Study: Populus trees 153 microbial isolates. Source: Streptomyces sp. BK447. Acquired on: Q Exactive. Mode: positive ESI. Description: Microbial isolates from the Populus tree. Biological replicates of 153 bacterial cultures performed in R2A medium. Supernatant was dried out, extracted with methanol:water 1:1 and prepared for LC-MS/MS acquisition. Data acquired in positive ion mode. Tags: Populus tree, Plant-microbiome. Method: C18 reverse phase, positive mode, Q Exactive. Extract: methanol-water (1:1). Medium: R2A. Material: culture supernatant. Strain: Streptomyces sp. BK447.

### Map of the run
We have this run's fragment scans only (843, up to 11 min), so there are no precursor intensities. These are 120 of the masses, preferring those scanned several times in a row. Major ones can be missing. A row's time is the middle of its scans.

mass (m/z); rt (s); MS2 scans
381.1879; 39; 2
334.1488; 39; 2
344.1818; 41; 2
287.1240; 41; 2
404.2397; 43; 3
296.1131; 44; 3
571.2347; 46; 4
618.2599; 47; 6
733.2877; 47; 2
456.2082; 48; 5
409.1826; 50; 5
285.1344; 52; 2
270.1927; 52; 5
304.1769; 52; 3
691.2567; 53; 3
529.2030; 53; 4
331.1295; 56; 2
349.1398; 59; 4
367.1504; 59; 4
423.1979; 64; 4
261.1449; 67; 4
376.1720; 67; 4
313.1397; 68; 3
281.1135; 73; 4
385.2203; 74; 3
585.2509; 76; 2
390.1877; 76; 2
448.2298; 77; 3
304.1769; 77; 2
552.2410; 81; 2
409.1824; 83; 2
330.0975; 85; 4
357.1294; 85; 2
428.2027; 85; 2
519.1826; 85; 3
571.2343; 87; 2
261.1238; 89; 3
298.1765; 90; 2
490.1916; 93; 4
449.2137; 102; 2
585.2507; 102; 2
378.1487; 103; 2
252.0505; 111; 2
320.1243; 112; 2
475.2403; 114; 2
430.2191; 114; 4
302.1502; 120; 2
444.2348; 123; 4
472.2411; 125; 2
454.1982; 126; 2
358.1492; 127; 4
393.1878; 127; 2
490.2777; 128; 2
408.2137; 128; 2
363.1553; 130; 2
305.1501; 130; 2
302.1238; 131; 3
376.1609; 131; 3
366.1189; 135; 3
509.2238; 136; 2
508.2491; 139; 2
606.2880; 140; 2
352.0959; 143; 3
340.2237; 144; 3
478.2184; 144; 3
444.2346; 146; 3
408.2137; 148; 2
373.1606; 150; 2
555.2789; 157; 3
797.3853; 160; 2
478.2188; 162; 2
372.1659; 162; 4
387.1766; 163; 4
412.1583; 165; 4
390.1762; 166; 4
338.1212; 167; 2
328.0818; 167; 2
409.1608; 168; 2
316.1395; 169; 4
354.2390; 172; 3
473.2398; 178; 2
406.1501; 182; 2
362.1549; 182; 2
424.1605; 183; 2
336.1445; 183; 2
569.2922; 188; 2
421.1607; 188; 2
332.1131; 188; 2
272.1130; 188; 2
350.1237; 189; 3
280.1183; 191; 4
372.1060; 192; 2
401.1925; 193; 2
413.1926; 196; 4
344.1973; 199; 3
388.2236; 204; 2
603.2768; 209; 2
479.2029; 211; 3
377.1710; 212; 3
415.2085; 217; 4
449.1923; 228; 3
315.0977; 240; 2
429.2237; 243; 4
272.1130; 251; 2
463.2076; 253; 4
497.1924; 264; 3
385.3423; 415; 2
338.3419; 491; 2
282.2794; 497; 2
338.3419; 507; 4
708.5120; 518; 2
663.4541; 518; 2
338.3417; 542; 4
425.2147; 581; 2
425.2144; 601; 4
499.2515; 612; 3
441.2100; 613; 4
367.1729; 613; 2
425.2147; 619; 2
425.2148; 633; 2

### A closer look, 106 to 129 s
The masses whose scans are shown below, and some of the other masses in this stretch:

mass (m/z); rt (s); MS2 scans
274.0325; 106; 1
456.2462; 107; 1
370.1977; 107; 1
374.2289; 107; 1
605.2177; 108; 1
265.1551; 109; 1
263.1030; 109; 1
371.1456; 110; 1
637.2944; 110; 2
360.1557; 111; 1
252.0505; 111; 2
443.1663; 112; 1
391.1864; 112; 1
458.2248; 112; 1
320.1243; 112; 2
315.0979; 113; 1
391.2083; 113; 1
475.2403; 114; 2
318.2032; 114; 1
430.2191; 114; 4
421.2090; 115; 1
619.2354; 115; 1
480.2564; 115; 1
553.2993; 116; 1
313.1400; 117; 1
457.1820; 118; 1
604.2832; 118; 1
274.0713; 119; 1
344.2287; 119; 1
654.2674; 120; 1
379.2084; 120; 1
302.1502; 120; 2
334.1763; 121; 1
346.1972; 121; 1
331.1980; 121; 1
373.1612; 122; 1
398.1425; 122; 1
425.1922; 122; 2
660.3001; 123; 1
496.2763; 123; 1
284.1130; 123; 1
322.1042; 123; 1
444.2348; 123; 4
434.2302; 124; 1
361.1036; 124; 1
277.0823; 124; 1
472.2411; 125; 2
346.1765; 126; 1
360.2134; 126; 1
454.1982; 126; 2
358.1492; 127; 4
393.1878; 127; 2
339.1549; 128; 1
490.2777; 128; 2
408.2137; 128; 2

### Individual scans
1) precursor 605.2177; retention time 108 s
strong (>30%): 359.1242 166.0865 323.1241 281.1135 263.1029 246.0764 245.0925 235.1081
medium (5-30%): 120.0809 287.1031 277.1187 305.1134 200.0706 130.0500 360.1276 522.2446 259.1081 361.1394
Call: Mass differences fit C12H20O10 to 281.1135. Fragments with one fitting formula: 166.0865 C9H12NO2+, 130.0500 C5H8NO3+.

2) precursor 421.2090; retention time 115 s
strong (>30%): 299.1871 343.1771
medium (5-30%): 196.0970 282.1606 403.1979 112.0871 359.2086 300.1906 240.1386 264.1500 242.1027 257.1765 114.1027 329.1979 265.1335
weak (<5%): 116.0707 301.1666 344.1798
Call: Mass differences fit H2O to 403.1979. Fragments with one fitting formula: 114.1027 C5H12N3+, 112.0871 C5H10N3+. Tentative formulas, best first: C20H29N4O6+ 0.20.

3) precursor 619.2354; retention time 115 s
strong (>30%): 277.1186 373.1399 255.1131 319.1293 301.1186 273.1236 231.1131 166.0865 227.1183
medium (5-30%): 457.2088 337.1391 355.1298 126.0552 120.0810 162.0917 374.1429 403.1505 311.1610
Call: Fragments with one fitting formula: 166.0865 C9H12NO2+, 126.0552 C6H8NO2+.

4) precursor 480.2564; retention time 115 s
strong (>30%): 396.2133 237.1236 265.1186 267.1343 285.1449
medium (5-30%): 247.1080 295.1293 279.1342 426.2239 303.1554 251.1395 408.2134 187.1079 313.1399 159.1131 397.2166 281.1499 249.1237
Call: Fragments with one fitting formula: 159.1131 C7H15N2O2+. Tentative formulas, best first: C21H34N7O6+ 0.09.

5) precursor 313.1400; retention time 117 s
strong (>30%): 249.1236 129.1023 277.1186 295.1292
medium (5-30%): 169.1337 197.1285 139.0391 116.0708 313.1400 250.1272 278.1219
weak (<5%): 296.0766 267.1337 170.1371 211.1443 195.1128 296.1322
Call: Likely formula C14H20N2O6 ([M+H]+, ion C14H21N2O6+). (p = 0.86).
Fragment ions: 313.1400 C14H21N2O6+ precursor; 295.1292 C14H19N2O5+ loss of H2O; 277.1186 C14H17N2O4+ loss of 2 H2O; 267.1337 C13H19N2O4+ loss of CH2O2; 249.1236 C13H17N2O3+ loss of CH2O2 + H2O; 211.1443 C11H19N2O2+; 197.1285 C10H17N2O2+; 169.1337 C9H17N2O+; 139.0391 C7H7O3+; 129.1023 C6H13N2O+; 116.0708 C5H10NO2+

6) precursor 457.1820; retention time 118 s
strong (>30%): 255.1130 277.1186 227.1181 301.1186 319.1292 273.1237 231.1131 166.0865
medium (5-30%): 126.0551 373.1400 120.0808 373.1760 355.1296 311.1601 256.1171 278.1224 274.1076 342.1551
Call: Likely formula C20H28N2O10 ([M+H]+, ion C20H29N2O10+). (p = 0.92).
Fragment ions: 373.1400 C19H21N2O6+; 355.1296 C19H19N2O5+; 342.1551 C16H24NO7+; 319.1292 C16H19N2O5+; 311.1601 C15H23N2O5+; 277.1186 C14H17N2O4+; 274.1076 C15H16NO4+; 273.1237 C15H17N2O3+; 231.1131 C13H15N2O2+; 227.1181 C14H15N2O+; 166.0865 C9H12NO2+; 126.0551 C6H8NO2+

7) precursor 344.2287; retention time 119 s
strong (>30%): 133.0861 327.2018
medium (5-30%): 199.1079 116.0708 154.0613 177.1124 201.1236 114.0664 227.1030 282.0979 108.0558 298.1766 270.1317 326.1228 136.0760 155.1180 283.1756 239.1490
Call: Ion formula C14H34NO8+; adduct and structure open. (p = 1.00). Likely class: Organooxygen compounds.
Fragment ions: 327.2018 C14H31O8+ loss of NH3; 283.1756 C12H27O7+ loss of C2H7NO; 239.1490 C10H23O6+; 177.1124 C8H17O4+; 133.0861 C6H13O3+

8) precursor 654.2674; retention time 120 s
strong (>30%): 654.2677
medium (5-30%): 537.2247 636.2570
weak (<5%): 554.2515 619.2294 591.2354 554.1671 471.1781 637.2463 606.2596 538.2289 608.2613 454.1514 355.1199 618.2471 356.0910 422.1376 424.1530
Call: Mass differences fit H2O to 636.2570, 2 H2O to 618.2471, CH2O2 to 608.2613.

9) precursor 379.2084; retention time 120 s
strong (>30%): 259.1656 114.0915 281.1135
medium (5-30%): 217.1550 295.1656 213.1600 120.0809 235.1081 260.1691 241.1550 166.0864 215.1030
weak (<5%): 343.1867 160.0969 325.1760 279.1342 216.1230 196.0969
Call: Likely formula C16H30N2O8 ([M+H]+, ion C16H31N2O8+). (p = 0.76).
Fragment ions: 343.1867 C16H27N2O6+ loss of 2 H2O; 325.1760 C16H25N2O5+ loss of 3 H2O; 295.1656 C15H23N2O4+; 281.1135 C13H17N2O5+; 259.1656 C12H23N2O4+; 241.1550 C12H21N2O3+; 217.1550 C10H21N2O3+; 215.1030 C9H15N2O4+; 213.1600 C11H21N2O2+; 166.0864 C9H12NO2+; 160.0969 C7H14NO3+; 114.0915 C6H12NO+

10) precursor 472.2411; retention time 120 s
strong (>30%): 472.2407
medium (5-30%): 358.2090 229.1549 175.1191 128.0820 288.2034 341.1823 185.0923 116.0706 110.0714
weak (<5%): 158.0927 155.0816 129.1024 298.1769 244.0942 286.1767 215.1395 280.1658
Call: Ion formula probably C20H34N5O8+. This scan alone may not settle the call. (p = 0.69).
Fragment ions: 472.2407 C20H34N5O8+ precursor; 358.2090 C15H28N5O5+; 341.1823 C15H25N4O5+; 298.1769 C14H24N3O4+; 288.2034 C12H26N5O3+; 286.1767 C13H24N3O4+; 280.1658 C14H22N3O3+; 244.0942 C11H16O6+•; 229.1549 C11H21N2O3+; 215.1395 C10H19N2O3+; 185.0923 C8H13N2O3+; 175.1191 C6H15N4O2+; 158.0927 C6H12N3O2+; 155.0816 C7H11N2O2+; 129.1024 C6H13N2O+; 128.0820 C5H10N3O+; 116.0706 C5H10NO2+; 110.0714 C5H8N3+

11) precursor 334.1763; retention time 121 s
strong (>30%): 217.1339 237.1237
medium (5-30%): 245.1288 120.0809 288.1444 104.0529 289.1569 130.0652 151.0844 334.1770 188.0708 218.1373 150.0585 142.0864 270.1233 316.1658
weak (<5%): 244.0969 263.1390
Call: Tentatively Pro-Phe-Ala, CC(NC(=O)C(Cc1ccccc1)NC(=O)C1CCCN1)C(=O)O or a related isomer (C17H23N3O4, [M+H]+). (p = 0.52). Likely class: Polypeptides.
Fragment ions: 334.1770 C17H24N3O4+ precursor; 316.1658 C17H22N3O3+ loss of H2O; 270.1233 C15H16N3O2+; 263.1390 C14H19N2O3+ loss of C3H5NO; 245.1288 C14H17N2O2+ loss of C3H7NO2; 244.0969 C14H14NO3+ loss of C3H10N2O; 237.1237 C12H17N2O3+ loss of C5H7NO; 217.1339 C13H17N2O+; 188.0708 C11H10NO2+; 142.0864 C7H12NO2+; 130.0652 C9H8N+
Candidates for C17H23N3O4 [M+H]+, with the chance of each: Pro-Phe-Ala, CC(NC(=O)C(Cc1ccccc1)NC(=O)C1CCCN1)C(=O)O: 36%; none of these: 64%

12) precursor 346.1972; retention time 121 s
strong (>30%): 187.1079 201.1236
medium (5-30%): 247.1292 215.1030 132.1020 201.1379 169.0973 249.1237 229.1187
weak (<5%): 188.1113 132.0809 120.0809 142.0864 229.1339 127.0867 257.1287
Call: Tentatively Ile-Asp-Val, CCC(C)C(N)C(=O)NC(CC(=O)O)C(=O)NC(C(=O)O)C(C)C or a related isomer (C15H27N3O6, [M+H]+). (p = 0.51). Likely class: Polypeptides.
Fragment ions: 249.1237 C13H17N2O3+; 247.1292 C10H19N2O5+ loss of C5H9NO; 229.1187 C10H17N2O4+; 215.1030 C9H15N2O4+; 201.1379 C13H17N2+; 201.1236 C9H17N2O3+; 187.1079 C8H15N2O3+; 169.0973 C8H13N2O2+; 132.1020 C6H14NO2+; 132.0809 C9H10N+

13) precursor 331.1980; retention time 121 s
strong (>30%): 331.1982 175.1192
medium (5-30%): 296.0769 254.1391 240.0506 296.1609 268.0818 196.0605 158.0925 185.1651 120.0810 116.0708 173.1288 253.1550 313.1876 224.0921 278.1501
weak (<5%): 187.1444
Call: Likely formula C14H26N4O5 ([M+H]+, ion C14H27N4O5+). (p = 0.89). Likely class: Carboxylic acids and derivatives.
Fragment ions: 331.1982 C14H27N4O5+ precursor; 313.1876 C14H25N4O4+ loss of H2O; 296.1609 C14H22N3O4+ loss of H2O + NH3; 278.1501 C14H20N3O3+ loss of 2 H2O + NH3; 254.1391 C13H20NO4+ loss of CH7N3O; 253.1550 C13H21N2O3+ loss of CH6N2O2; 224.0921 C11H14NO4+; 187.1444 C9H19N2O2+; 185.1651 C10H21N2O+; 175.1192 C6H15N4O2+; 173.1288 C8H17N2O2+; 158.0925 C6H12N3O2+; 116.0708 C5H10NO2+

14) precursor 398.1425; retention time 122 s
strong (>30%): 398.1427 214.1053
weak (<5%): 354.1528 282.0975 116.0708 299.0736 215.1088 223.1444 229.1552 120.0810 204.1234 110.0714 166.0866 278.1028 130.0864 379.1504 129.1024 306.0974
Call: Likely formula C16H25NO9 ([M+Na]+, ion C16H25NNaO9+). (p = 0.92). Likely class: Carboxylic acids and derivatives. Another ion of the same compound would help confirm this.
Fragment ions: 398.1427 C16H25NNaO9+ precursor; 354.1528 C15H25NNaO7+ loss of CO2; 299.0736 C11H16NaO8+ loss of C5H9NO; 282.0975 C13H16NO6+; 214.1053 C8H17NNaO4+; 204.1234 C9H18NO4+; 116.0708 C5H10NO2+

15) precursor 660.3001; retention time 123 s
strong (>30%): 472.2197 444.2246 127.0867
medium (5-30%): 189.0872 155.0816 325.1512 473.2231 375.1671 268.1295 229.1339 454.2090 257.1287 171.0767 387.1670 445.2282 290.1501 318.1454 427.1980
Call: Likely formula C30H41N7O10 ([M+H]+, ion C30H42N7O10+). (p = 0.99).
Fragment ions: 472.2197 C23H30N5O6+; 454.2090 C23H28N5O5+; 444.2246 C22H30N5O5+; 427.1980 C22H27N4O5+; 387.1670 C19H23N4O5+; 375.1671 C18H23N4O5+; 325.1512 C14H21N4O5+; 318.1454 C16H20N3O4+; 290.1501 C15H20N3O3+; 268.1295 C12H18N3O4+; 257.1287 C15H17N2O2+; 229.1339 C14H17N2O+; 189.0872 C7H13N2O4+; 171.0767 C7H11N2O3+; 155.0816 C7H11N2O2+; 127.0867 C6H11N2O+

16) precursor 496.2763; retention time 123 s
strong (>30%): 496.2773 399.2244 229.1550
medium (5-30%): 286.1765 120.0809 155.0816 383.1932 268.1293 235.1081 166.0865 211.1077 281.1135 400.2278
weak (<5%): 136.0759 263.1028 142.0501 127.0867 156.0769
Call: Tentative formulas, best first: C23H38N5O7+ 0.69. The first would be C23H37N5O7 as [M+H]+. Under C23H38N5O7+: assigned ions: 399.2244 C18H31N4O6+, 383.1932 C17H27N4O6+, 286.1765 C13H24N3O4+, 281.1135 C13H17N2O5+, 268.1293 C12H18N3O4+, 263.1028 C13H15N2O4+, 235.1081 C12H15N2O3+, 229.1550 C11H21N2O3+, 211.1077 C10H15N2O3+, 166.0865 C9H12NO2+, 156.0769 C6H10N3O2+, 155.0816 C7H11N2O2+, 142.0501 C6H8NO3+, 136.0759 C8H10NO+, 127.0867 C6H11N2O+.

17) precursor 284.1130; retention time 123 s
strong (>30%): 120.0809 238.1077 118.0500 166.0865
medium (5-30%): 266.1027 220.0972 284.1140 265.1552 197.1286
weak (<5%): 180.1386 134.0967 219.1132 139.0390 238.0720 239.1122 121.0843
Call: Ion formula C13H18NO6+; adduct and structure open. (p = 0.99). Likely class: Carboxylic acids and derivatives.
Fragment ions: 284.1140 C13H18NO6+ precursor; 266.1027 C13H16NO5+ loss of H2O; 238.1077 C12H16NO4+ loss of CH2O2; 220.0972 C12H14NO3+ loss of CH2O2 + H2O; 166.0865 C9H12NO2+; 139.0390 C7H7O3+; 134.0967 C9H12N+; 118.0500 C4H8NO3+

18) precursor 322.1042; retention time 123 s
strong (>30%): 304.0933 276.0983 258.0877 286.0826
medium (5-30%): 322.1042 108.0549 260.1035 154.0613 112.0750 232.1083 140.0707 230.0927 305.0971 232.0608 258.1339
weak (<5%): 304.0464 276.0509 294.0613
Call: Mass differences fit H2O to 304.0933, 2 H2O to 286.0826, CH2O2 to 276.0983, CH2O2 + H2O to 258.0877. Tentative formulas, best first: C14H16N3O6+ 0.63. The first would be C14H15N3O6 as [M+H]+. Under C14H16N3O6+: assigned product ions: 304.0933 C14H14N3O5+, 286.0826 C14H12N3O4+, 276.0983 C13H14N3O4+, 276.0509 C13H10NO6+, 260.1035 C13H14N3O3+, 258.0877 C13H12N3O3+, 232.1083 C12H14N3O2+, 232.0608 C12H10NO4+, 230.0927 C12H12N3O2+, 154.0613 C6H8N3O2+, 140.0707 C7H10NO2+, 112.0750 C6H10NO+, 108.0549 C5H6N3+.

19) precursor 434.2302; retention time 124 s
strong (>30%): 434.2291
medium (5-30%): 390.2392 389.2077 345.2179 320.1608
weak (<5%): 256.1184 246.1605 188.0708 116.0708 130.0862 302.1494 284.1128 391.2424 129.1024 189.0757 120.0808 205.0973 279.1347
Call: Fragments with one fitting formula: 130.0862 C6H12NO2+, 129.1024 C6H13N2O+, 116.0708 C5H10NO2+.

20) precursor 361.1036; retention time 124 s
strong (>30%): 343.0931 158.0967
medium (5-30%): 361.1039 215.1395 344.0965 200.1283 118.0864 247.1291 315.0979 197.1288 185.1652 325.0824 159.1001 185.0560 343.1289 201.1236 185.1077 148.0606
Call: Mass differences fit H2O to 343.0931. Fragments with one fitting formula: 158.0967 C11H12N+, 148.0606 C5H10NO4+, 118.0864 C5H12NO2+. Tentative formulas, best first: C12H22N2NaO7S+ 0.49.

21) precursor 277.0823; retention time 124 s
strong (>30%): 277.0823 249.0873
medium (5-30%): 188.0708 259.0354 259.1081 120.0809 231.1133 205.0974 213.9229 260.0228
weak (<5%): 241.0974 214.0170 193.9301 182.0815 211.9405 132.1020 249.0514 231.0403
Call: Mass differences fit CO to 249.0873. Tentative formulas, best first: C13H13N2O5+ 0.32.

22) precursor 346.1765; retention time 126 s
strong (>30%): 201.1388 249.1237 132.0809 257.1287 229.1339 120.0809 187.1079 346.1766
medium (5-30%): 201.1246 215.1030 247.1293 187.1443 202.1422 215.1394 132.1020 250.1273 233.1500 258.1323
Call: Tentative formulas, best first: C18H24N3O4+ 0.85. The first would be C18H23N3O4 as [M+H]+. Under C18H24N3O4+: assigned ions: 257.1287 C15H17N2O2+, 249.1237 C13H17N2O3+, 229.1339 C14H17N2O+, 215.1394 C10H19N2O3+, 215.1030 C9H15N2O4+, 201.1388 C13H17N2+, 187.1443 C9H19N2O2+, 187.1079 C8H15N2O3+, 132.1020 C6H14NO2+, 132.0809 C9H10N+.

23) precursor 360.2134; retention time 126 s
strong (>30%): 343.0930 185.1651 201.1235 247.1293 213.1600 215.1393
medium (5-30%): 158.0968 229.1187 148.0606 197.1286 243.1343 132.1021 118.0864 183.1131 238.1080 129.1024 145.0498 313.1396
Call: Likely formula C16H29N3O6 ([M+H]+, ion C16H30N3O6+). (p = 0.98).
Fragment ions: 247.1293 C10H19N2O5+; 243.1343 C11H19N2O4+; 229.1187 C10H17N2O4+; 215.1393 C10H19N2O3+; 213.1600 C11H21N2O2+; 201.1235 C9H17N2O3+; 197.1286 C10H17N2O2+; 185.1651 C10H21N2O+; 183.1131 C9H15N2O2+; 158.0968 C11H12N+; 148.0606 C5H10NO4+; 145.0498 C6H9O4+; 132.1021 C6H14NO2+; 129.1024 C6H13N2O+; 118.0864 C5H12NO2+

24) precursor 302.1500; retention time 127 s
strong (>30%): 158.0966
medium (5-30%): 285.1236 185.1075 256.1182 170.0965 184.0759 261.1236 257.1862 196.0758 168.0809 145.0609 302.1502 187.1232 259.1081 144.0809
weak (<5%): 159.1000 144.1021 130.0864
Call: Ion formula C16H20N3O3+; adduct and structure open. (p = 1.00).
Fragment ions: 302.1502 C16H20N3O3+ precursor; 285.1236 C16H17N2O3+ loss of NH3; 261.1236 C14H17N2O3+ loss of C2H3N; 259.1081 C14H15N2O3+ loss of C2H5N; 196.0758 C13H10NO+; 187.1232 C12H15N2+; 185.1075 C12H13N2+; 184.0759 C12H10NO+; 170.0965 C12H12N+; 168.0809 C12H10N+; 158.0966 C11H12N+; 145.0609 C5H9N2O3+; 144.1021 C7H14NO2+; 144.0809 C10H10N+; 130.0864 C6H12NO2+

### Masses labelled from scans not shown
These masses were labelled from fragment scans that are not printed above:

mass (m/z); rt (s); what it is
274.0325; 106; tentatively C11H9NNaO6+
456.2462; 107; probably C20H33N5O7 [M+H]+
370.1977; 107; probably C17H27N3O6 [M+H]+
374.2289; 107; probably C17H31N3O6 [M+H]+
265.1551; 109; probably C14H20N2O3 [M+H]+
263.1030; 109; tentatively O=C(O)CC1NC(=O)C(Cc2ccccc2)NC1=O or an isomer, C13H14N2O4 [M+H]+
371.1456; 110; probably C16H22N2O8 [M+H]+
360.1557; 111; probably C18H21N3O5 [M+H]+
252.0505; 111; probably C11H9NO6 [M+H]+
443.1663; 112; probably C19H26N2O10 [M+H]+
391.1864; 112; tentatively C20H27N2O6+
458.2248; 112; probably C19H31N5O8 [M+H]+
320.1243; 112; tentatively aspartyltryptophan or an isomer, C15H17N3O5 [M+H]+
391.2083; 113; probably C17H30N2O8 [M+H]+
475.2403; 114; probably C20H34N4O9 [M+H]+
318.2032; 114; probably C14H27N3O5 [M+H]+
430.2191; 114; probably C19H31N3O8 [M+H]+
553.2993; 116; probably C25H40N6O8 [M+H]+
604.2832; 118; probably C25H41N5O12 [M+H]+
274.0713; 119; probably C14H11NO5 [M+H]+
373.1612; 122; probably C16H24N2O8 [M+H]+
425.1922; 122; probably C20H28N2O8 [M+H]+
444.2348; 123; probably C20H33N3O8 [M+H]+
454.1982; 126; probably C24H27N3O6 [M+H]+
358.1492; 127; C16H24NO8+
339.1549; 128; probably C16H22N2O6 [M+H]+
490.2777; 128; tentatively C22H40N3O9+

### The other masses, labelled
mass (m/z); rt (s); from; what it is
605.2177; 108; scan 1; unlabelled
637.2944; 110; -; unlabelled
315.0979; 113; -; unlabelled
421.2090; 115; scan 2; unlabelled
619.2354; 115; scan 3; unlabelled
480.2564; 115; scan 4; unlabelled
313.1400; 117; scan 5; probably C14H20N2O6 [M+H]+
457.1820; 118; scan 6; probably C20H28N2O10 [M+H]+
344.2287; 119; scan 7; C14H34NO8+
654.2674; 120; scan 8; unlabelled
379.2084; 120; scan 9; probably C16H30N2O8 [M+H]+
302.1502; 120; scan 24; C16H20N3O3+
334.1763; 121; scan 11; tentatively Pro-Phe-Ala or an isomer, C17H23N3O4 [M+H]+
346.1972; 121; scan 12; tentatively Ile-Asp-Val or an isomer, C15H27N3O6 [M+H]+
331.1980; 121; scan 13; probably C14H26N4O5 [M+H]+
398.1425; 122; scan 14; probably C16H25NO9 [M+Na]+
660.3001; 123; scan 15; probably C30H41N7O10 [M+H]+
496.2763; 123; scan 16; unlabelled
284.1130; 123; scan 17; C13H18NO6+
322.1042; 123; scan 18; unlabelled
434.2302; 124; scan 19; unlabelled
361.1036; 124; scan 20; unlabelled
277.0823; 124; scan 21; unlabelled
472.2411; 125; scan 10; tentatively C20H34N5O8+
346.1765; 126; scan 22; unlabelled
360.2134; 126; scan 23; probably C16H29N3O6 [M+H]+
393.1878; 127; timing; probably [M+NH4]+ of the molecule that gives 398.1425 (C16H25NO9)
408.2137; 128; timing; probably [M+H-2H2O]+ of the molecule that gives 444.2348 (C20H33N3O8)

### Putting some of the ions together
- At 122 s, 2 masses probably come from one molecule, C16H25NO9: 398.1425 [M+Na]+ and 393.1878 [M+NH4]+.
- At 123 s, 2 masses probably come from one molecule, C20H33N3O8: 444.2348 [M+H]+ and 408.2137 [M+H-2H2O]+.